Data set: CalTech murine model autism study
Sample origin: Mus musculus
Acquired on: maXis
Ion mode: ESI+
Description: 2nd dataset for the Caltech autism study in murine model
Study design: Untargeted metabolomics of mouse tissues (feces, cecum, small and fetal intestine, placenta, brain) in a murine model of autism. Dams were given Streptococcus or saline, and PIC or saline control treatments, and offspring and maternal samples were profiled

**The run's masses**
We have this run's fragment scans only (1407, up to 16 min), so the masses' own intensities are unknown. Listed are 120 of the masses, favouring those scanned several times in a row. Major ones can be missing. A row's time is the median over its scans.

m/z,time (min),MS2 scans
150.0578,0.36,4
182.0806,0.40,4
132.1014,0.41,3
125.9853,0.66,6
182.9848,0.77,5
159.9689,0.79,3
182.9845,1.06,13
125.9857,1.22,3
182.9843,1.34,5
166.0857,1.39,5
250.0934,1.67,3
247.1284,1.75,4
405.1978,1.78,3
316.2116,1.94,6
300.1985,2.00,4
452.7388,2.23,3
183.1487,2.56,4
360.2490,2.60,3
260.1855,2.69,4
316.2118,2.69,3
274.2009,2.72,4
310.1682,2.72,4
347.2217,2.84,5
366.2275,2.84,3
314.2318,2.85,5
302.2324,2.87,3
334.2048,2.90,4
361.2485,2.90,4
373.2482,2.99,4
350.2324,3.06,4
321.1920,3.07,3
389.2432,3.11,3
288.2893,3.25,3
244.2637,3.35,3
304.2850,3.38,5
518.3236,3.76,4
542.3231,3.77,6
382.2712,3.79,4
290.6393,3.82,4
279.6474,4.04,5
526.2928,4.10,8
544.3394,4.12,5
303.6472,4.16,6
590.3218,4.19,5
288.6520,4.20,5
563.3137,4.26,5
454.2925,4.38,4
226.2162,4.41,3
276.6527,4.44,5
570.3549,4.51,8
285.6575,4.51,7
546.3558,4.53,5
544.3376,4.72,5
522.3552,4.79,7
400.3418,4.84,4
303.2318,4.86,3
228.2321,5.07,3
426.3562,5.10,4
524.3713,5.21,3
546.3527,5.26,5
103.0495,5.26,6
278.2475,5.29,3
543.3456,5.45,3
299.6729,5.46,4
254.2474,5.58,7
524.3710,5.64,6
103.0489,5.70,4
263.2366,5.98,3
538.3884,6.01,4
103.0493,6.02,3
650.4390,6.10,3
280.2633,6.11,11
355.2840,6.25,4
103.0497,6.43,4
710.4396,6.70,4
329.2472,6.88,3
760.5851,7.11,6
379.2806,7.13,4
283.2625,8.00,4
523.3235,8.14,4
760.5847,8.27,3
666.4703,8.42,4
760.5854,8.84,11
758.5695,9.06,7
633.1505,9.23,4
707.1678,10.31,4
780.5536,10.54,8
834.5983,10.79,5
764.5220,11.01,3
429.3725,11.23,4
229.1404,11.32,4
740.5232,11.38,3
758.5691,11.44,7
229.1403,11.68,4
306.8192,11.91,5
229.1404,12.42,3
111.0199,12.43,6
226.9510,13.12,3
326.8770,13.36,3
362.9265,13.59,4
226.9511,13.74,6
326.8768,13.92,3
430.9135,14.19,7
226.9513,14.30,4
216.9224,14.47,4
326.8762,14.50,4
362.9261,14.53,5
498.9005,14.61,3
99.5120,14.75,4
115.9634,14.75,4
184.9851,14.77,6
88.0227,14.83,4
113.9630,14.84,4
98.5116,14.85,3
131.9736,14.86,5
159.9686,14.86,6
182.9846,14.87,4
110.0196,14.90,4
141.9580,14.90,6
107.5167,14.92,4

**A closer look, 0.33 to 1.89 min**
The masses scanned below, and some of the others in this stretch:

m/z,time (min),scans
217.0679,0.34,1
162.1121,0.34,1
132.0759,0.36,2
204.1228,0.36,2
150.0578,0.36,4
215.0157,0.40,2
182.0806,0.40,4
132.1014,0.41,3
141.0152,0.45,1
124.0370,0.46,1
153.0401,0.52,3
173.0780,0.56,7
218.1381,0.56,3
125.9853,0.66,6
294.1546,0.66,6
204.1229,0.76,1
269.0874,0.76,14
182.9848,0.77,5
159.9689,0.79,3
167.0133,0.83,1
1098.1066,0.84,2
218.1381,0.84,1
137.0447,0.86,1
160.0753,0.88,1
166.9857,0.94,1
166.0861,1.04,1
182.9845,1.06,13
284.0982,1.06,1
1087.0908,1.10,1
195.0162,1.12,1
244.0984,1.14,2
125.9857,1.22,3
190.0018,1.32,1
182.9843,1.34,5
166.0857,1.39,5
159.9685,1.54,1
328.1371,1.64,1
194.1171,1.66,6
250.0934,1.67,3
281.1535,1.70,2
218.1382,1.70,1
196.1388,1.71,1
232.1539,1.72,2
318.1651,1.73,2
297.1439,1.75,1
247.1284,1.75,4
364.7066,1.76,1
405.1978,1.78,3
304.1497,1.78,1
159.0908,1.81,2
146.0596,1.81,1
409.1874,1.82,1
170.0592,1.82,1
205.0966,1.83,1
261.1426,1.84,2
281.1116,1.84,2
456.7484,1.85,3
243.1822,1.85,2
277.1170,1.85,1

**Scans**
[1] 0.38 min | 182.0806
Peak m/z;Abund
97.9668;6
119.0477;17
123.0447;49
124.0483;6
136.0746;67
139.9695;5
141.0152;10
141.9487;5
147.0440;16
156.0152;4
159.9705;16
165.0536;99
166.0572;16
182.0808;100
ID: [M+H]+ of C9H11NO3, probably Tyrosine, NC(Cc1ccc(O)cc1)C(=O)O. This scan alone may not settle the call. (p = 0.88).
Peaks:
- 119.0477 C8H7O+ (CH5NO2 lost)
- 123.0447 C7H7O2+ (C2H5NO lost)
- 136.0746 C8H10NO+ tyrosine immonium
- 147.0440 C9H7O2+ (H2O + NH3 lost)
- 165.0536 C9H9O3+ (NH3 lost)
- 182.0808 C9H12NO3+ precursor
Ranked candidates for C9H11NO3 [M+H]+:
- Tyrosine, NC(Cc1ccc(O)cc1)C(=O)O, p=0.88
- not listed, p=0.12

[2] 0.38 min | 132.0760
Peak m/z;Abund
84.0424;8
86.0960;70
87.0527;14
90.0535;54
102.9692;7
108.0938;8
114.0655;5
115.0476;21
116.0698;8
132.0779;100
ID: Ion formula C4H10N3O2+; adduct and structure open. This scan alone may not settle the call.

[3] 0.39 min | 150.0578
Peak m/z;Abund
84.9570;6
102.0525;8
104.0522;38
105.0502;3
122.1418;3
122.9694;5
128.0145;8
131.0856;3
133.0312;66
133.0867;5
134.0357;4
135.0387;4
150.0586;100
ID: [M+H]+ of C5H11NO2S, probably Methionine, CSCCC(N)C(=O)O. (p = 0.77). Class: Carboxylic acids and derivatives. This scan alone may not settle the call.
Peaks:
- 104.0522 C4H10NS+ (CH2O2 lost)
- 133.0312 C5H9O2S+ (NH3 lost)
- 150.0586 C5H12NO2S+ precursor
Ranked candidates for C5H11NO2S [M+H]+:
- Methionine, CSCCC(N)C(=O)O, p=0.77
- not listed, p=0.23

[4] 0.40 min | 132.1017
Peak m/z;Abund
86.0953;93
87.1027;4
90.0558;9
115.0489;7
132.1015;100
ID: [M+H]+ of C6H13NO2; a weak lead is Leucine, CC(C)CC(N)C(=O)O or something close to it. (p = 0.62).
Peaks:
- 86.0953 C5H12N+ (CH2O2 lost)
- 90.0558 C3H8NO2+ (C3H6 lost)
- 132.1015 C6H14NO2+ precursor

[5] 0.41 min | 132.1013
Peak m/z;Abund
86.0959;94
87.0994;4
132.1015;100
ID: Likely formula C6H13NO2 ([M+H]+, ion C6H14NO2+). (p = 0.99).
Peaks:
- 86.0959 C5H12N+ (CH2O2 lost)
- 132.1015 C6H14NO2+ precursor
Ranked candidates for C6H13NO2 [M+H]+:
- 2-(propylamino)propanoic acid, CCCNC(C)C(=O)O, p=0.08
- Leucine, CC(C)CC(N)C(=O)O, p=0.08
- not listed, p=0.84

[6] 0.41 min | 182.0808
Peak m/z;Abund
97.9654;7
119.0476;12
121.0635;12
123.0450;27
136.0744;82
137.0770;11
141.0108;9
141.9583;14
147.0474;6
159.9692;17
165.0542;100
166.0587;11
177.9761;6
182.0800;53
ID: Precursor loses NH3 to 165.0542, CH2O2 to 136.0744. Tentative formulas, best first: C9H12NO3+ 0.95. If right, neutral C9H11NO3, [M+H]+. Under C9H12NO3+: assigned product ions: 165.0542 C9H9O3+, 136.0744 C8H10NO+, 123.0450 C7H7O2+, 121.0635 C8H9O+, 119.0476 C8H7O+. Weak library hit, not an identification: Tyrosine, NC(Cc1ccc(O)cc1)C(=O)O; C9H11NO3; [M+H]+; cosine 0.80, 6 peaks.

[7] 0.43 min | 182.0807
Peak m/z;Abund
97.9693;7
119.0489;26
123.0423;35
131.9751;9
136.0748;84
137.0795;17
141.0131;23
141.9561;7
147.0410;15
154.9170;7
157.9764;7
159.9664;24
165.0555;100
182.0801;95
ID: Best structure, with high confidence: Tyrosine, NC(Cc1ccc(O)cc1)C(=O)O (C9H11NO3, [M+H]+). This scan alone may not settle the call. (p = 0.91).
Peaks:
- 119.0489 C8H7O+ (CH5NO2 lost)
- 136.0748 C8H10NO+ tyrosine immonium
- 165.0555 C9H9O3+ (NH3 lost)
- 182.0801 C9H12NO3+ precursor
Ranked candidates for C9H11NO3 [M+H]+:
- Tyrosine, NC(Cc1ccc(O)cc1)C(=O)O, p=0.91
- not listed, p=0.09

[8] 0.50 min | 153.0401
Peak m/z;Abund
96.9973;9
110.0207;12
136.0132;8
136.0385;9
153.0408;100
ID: Tentative composition C5H5N4O2+. This scan alone may not settle the call.

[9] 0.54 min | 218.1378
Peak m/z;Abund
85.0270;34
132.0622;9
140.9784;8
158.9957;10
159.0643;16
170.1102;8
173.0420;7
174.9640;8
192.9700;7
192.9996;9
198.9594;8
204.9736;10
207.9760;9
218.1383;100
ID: Tentative composition C10H20NO4+.

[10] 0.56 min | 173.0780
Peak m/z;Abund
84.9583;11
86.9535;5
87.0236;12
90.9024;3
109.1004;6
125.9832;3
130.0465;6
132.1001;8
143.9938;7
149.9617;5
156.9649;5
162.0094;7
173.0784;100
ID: Reads as inorganic or metal-containing ion. This scan alone may not settle the call. (p = 0.73)

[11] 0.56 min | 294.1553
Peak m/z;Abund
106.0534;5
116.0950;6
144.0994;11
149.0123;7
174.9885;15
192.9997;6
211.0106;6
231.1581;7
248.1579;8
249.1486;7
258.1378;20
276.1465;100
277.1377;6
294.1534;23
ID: Ion formula C12H24NO7+; adduct and structure open. This scan alone may not settle the call.

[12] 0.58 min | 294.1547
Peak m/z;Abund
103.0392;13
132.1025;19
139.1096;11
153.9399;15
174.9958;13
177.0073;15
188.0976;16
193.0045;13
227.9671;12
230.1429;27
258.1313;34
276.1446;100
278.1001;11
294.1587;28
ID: Tentative composition C12H24NO7+. (p = 0.61).
Peaks:
- 103.0392 C4H7O3+
- 132.1025 C6H14NO2+
- 258.1313 C12H20NO5+ (2 H2O lost)
- 276.1446 C12H22NO6+ (H2O lost)

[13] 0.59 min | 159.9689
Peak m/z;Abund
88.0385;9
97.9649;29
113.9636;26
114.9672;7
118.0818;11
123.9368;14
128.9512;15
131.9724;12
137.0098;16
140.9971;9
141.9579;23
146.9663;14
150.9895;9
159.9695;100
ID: Tentative composition C4H2NO4S+. This scan alone may not settle the call.

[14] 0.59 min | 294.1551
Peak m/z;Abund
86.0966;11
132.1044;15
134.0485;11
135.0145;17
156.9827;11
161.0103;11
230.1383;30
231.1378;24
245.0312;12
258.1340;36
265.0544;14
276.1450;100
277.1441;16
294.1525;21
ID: Tentative composition C12H24NO7+. (p = 0.59).
Peaks:
- 86.0966 C5H12N+
- 230.1383 C11H20NO4+ (CH2O2 + H2O lost)
- 258.1340 C12H20NO5+ (2 H2O lost)
- 276.1450 C12H22NO6+ (H2O lost)
- 294.1525 C12H24NO7+ precursor

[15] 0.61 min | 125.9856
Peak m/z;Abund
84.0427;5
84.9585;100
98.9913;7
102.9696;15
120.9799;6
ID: Reads as calcium adduct ion (CaC3H4NO2+). (p = 0.89)

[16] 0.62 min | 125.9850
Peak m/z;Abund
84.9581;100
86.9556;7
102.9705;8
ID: Reads as calcium adduct ion (CaC3H4NO2+). This scan alone may not settle the call. (p = 0.86)

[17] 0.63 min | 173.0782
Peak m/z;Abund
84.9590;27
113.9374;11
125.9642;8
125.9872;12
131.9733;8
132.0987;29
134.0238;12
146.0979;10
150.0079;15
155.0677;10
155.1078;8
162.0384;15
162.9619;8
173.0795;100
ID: Reads as inorganic or metal-containing ion. This scan alone may not settle the call. (p = 0.74)

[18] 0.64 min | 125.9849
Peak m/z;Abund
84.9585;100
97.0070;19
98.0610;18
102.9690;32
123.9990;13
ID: Reads as calcium adduct ion (CaC3H4NO2+). This scan alone may not settle the call. (p = 0.84)

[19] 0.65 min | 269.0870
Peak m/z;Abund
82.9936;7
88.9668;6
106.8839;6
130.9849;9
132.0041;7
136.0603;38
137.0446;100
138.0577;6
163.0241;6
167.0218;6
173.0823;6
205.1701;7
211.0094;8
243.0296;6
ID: Tentative composition C10H13N4O5+. (p = 0.59).
Peaks:
- 136.0603 C4H10NO4+
- 173.0823 C9H9N4+ (CH4O5 lost)
Ranked candidates for C10H12N4O5 [M+H]+:
- Allopurinol riboside, OCC1OC(n2ncc3c(O)ncnc32)C(O)C1O, p=0.29
- not listed, p=0.71

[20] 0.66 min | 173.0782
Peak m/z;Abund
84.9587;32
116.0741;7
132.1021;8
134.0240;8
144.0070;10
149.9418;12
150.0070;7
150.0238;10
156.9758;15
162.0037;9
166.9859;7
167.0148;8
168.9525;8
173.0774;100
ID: Reads as inorganic or metal-containing ion. This scan alone may not settle the call. (p = 0.74)

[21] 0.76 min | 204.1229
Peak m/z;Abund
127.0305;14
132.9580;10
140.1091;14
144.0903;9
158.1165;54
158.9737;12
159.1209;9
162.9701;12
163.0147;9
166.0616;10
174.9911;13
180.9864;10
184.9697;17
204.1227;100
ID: Tentative composition C9H18NO4+.

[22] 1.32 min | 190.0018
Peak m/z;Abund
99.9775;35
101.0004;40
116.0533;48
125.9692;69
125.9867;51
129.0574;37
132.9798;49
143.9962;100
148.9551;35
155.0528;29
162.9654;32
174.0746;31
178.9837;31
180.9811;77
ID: Precursor loses CH2O2 to 143.9962, CH2O2 + H2O to 125.9867. No formula scored well. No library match.

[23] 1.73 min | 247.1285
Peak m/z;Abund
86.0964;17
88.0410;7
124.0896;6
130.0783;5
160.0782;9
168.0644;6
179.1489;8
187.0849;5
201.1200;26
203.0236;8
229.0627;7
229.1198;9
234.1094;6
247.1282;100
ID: Ion formula C10H19N2O5+; adduct and structure open. This scan alone may not settle the call.

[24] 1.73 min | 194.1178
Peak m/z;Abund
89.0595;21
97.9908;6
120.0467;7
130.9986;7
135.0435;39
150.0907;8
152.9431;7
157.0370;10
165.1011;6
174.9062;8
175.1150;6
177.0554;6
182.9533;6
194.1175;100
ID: Likely formula C11H15NO2 ([M+H]+, ion C11H16NO2+).

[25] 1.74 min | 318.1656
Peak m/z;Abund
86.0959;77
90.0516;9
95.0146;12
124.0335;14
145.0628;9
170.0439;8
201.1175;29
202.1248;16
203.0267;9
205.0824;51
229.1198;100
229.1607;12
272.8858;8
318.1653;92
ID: Likely formula C13H23N3O6 ([M+H]+, ion C13H24N3O6+). This scan alone may not settle the call. (p = 0.76).
Peaks:
- 86.0959 C5H12N+
- 170.0439 C7H8NO4+
- 205.0824 C7H13N2O5+
- 318.1653 C13H24N3O6+ precursor
Ranked candidates for C13H23N3O6 [M+H]+:
- Leu-Asp-Ala, CC(C)CC(N)C(=O)NC(CC(=O)O)C(=O)NC(C)C(=O)O, p=0.17
- Ile-Asp-Ala, CCC(C)C(N)C(=O)NC(CC(=O)O)C(=O)NC(C)C(=O)O, p=0.16
- Ile-Ala-Asp, CCC(C)C(N)C(=O)NC(C)C(=O)NC(CC(=O)O)C(=O)O, p=0.07
- not listed, p=0.60

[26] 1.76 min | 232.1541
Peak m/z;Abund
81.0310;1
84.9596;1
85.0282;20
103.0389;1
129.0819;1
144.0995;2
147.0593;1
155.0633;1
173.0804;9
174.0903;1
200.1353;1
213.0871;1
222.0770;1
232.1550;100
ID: Ion formula C11H22NO4+; adduct and structure open. (p = 1.00).
Peaks:
- 85.0282 C4H5O2+
- 103.0389 C4H7O3+
- 173.0804 C8H13O4+ (C3H9N lost)
- 232.1550 C11H22NO4+ precursor

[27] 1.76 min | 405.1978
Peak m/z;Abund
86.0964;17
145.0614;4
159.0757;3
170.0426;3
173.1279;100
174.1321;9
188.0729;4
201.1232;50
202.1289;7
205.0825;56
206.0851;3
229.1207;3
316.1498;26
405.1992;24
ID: Likely formula C16H28N4O8 ([M+H]+, ion C16H29N4O8+). (p = 0.96).
Peaks:
- 86.0964 C5H12N+
- 145.0614 C5H9N2O3+
- 173.1279 C8H17N2O2+
- 201.1232 C9H17N2O3+
- 205.0825 C7H13N2O5+
- 316.1498 C13H22N3O6+ (C3H7NO2 lost)
- 405.1992 C16H29N4O8+ precursor
Ranked candidates for C16H28N4O8 [M+H]+:
- CC(C)CC(NC(=O)C(N)CO)C(=O)NC(CC(=O)O)C(=O)NC(C)C(=O)O (in silico), p=0.17
- not listed, p=0.83

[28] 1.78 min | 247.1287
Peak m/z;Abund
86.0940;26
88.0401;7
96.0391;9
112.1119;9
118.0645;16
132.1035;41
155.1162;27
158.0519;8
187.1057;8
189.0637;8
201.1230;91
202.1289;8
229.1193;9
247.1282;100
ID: Likely formula C10H18N2O5 ([M+H]+, ion C10H19N2O5+). This scan alone may not settle the call. (p = 0.82).
Peaks:
- 88.0401 C3H6NO2+
- 112.1119 C7H14N+
- 118.0645 C8H8N+
- 155.1162 C8H15N2O+ (C2H4O4 lost)
- 201.1230 C9H17N2O3+ (CH2O2 lost)
- 229.1193 C10H17N2O4+ (H2O lost)
- 247.1282 C10H19N2O5+ precursor
Ranked candidates for C10H18N2O5 [M+H]+:
- Asp-Ile, CCC(C)C(NC(=O)C(N)CC(=O)O)C(=O)O, p=0.08
- beta-Aspartylleucine, CC(C)CC(NC(=O)CC(N)C(=O)O)C(=O)O, p=0.04
- Ile-Asp, CCC(C)C(N)C(=O)NC(CC(=O)O)C(=O)O, p=0.03
- not listed, p=0.85

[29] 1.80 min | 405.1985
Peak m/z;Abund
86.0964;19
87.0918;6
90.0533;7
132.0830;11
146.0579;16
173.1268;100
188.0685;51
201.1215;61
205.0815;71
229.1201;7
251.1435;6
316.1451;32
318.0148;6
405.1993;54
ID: Tentative composition C16H29N4O8+. This scan alone may not settle the call. (p = 0.77).
Peaks:
- 86.0964 C5H12N+
- 87.0918 C4H11N2+
- 173.1268 C8H17N2O2+
- 201.1215 C9H17N2O3+
- 205.0815 C7H13N2O5+
- 405.1993 C16H29N4O8+ precursor

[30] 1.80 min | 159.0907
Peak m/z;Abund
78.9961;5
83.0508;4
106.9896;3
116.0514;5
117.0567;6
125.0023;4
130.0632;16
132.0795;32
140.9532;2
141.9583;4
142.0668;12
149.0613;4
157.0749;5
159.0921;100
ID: Tentative composition C10H11N2+. This scan alone may not settle the call.

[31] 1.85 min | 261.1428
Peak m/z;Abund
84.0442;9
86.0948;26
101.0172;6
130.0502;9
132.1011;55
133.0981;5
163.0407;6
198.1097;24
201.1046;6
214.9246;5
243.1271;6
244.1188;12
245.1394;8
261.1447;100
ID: [M+H]+ of C11H20N2O5; a weak lead is gamma-Glutamylleucine, CC(C)CC(NC(=O)CCC(N)C(=O)O)C(=O)O or something close to it. (p = 0.51).
Peaks:
- 84.0442 C4H6NO+
- 130.0502 C5H8NO3+
- 132.1011 C6H14NO2+
- 133.0981 C5H13N2O2+
- 244.1188 C11H18NO5+ (NH3 lost)
- 261.1447 C11H21N2O5+ precursor
Ranked candidates for C11H20N2O5 [M+H]+:
- gamma-Glutamylleucine, CC(C)CC(NC(=O)CCC(N)C(=O)O)C(=O)O, p=0.36
- gamma-Glu-Ile, CCC(C)C(NC(=O)CCC(N)C(=O)O)C(=O)O, p=0.25
- 2-[[(4S)-4-amino-4-carboxybutanoyl]amino]hexanoic acid, CCCCC(NC(=O)CCC(N)C(=O)O)C(=O)O, p=0.07
- not listed, p=0.32

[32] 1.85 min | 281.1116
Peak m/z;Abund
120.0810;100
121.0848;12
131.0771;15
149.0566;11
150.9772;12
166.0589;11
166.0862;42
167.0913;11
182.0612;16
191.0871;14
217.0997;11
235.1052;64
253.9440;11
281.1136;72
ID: Likely formula C13H16N2O5 ([M+H]+, ion C13H17N2O5+).

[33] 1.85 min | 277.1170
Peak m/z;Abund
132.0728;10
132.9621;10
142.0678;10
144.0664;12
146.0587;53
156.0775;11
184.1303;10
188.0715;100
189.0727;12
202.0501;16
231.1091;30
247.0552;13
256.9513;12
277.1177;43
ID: [M+H]+ of C14H16N2O4; a weak lead is 2-(1-carboxyethylamino)-3-(1H-indol-3-yl)propanoic acid, CC(NC(Cc1c[nH]c2ccccc12)C(=O)O)C(=O)O or something close to it. (p = 0.51).
Peaks:
- 144.0664 C6H10NO3+
- 146.0587 C9H8NO+
- 188.0715 C11H10NO2+ (C3H7NO2 lost)
- 202.0501 C11H8NO3+ (C3H9NO lost)
- 277.1177 C14H17N2O4+ precursor

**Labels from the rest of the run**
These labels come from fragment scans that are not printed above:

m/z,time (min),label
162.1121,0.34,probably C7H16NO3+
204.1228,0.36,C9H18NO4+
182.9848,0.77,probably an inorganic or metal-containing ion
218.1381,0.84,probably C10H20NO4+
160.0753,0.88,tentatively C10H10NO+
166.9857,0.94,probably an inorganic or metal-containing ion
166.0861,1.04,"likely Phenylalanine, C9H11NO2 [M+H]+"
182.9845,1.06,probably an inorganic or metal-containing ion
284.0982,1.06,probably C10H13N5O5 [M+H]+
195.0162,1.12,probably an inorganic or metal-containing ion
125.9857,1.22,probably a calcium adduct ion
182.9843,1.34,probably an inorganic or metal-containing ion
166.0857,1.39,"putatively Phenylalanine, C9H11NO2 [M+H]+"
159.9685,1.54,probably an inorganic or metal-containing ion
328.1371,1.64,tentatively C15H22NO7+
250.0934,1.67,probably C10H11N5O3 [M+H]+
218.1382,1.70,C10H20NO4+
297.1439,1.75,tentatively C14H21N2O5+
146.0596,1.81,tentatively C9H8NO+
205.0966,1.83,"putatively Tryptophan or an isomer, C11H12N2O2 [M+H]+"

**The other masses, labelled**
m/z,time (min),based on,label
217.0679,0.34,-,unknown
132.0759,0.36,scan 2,probably C4H10N3O2+
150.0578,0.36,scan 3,"likely Methionine, C5H11NO2S [M+H]+"
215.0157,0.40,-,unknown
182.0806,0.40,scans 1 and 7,"likely Tyrosine, C9H11NO3 [M+H]+"
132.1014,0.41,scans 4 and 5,"tentatively Leucine or an isomer, C6H13NO2 [M+H]+"
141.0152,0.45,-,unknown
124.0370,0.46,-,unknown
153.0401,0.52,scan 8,tentatively C5H5N4O2+
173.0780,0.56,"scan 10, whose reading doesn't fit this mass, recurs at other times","unknown (perhaps background, or a peak's tail)"
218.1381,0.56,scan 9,tentatively C10H20NO4+
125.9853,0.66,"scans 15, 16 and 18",probably a calcium adduct ion
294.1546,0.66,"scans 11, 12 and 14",probably C12H24NO7+
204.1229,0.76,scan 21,tentatively C9H18NO4+
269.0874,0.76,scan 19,tentatively C10H13N4O5+
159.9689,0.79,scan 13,tentatively C4H2NO4S+
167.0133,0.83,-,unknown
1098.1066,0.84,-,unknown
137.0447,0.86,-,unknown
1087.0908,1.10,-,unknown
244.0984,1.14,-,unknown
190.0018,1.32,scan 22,unknown
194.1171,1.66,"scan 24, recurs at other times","probably C11H15NO2 [M+H]+ (perhaps background, or a peak's tail)"
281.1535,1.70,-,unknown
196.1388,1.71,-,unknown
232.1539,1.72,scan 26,C11H22NO4+
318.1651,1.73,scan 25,probably C13H23N3O6 [M+H]+
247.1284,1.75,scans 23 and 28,probably C10H18N2O5 [M+H]+
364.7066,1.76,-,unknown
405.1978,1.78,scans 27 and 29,probably C16H28N4O8 [M+H]+
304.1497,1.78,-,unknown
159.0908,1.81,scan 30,tentatively C10H11N2+
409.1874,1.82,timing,probably [2M+H]+ of the molecule that gives 205.0966 (putatively Tryptophan or an isomer)
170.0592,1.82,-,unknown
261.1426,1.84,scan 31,"tentatively gamma-Glutamylleucine or an isomer, C11H20N2O5 [M+H]+"
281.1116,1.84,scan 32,probably C13H16N2O5 [M+H]+
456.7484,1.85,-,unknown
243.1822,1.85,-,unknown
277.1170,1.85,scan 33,"tentatively 2-(1-carboxyethylamino)-3-(1H-indol-3-yl)propanoic acid or an isomer, C14H16N2O4 [M+H]+"

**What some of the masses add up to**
- At 1.83 min, 2 masses probably come from one molecule, putatively Tryptophan or an isomer (C11H12N2O2): 205.0966 [M+H]+ and 409.1874 [2M+H]+.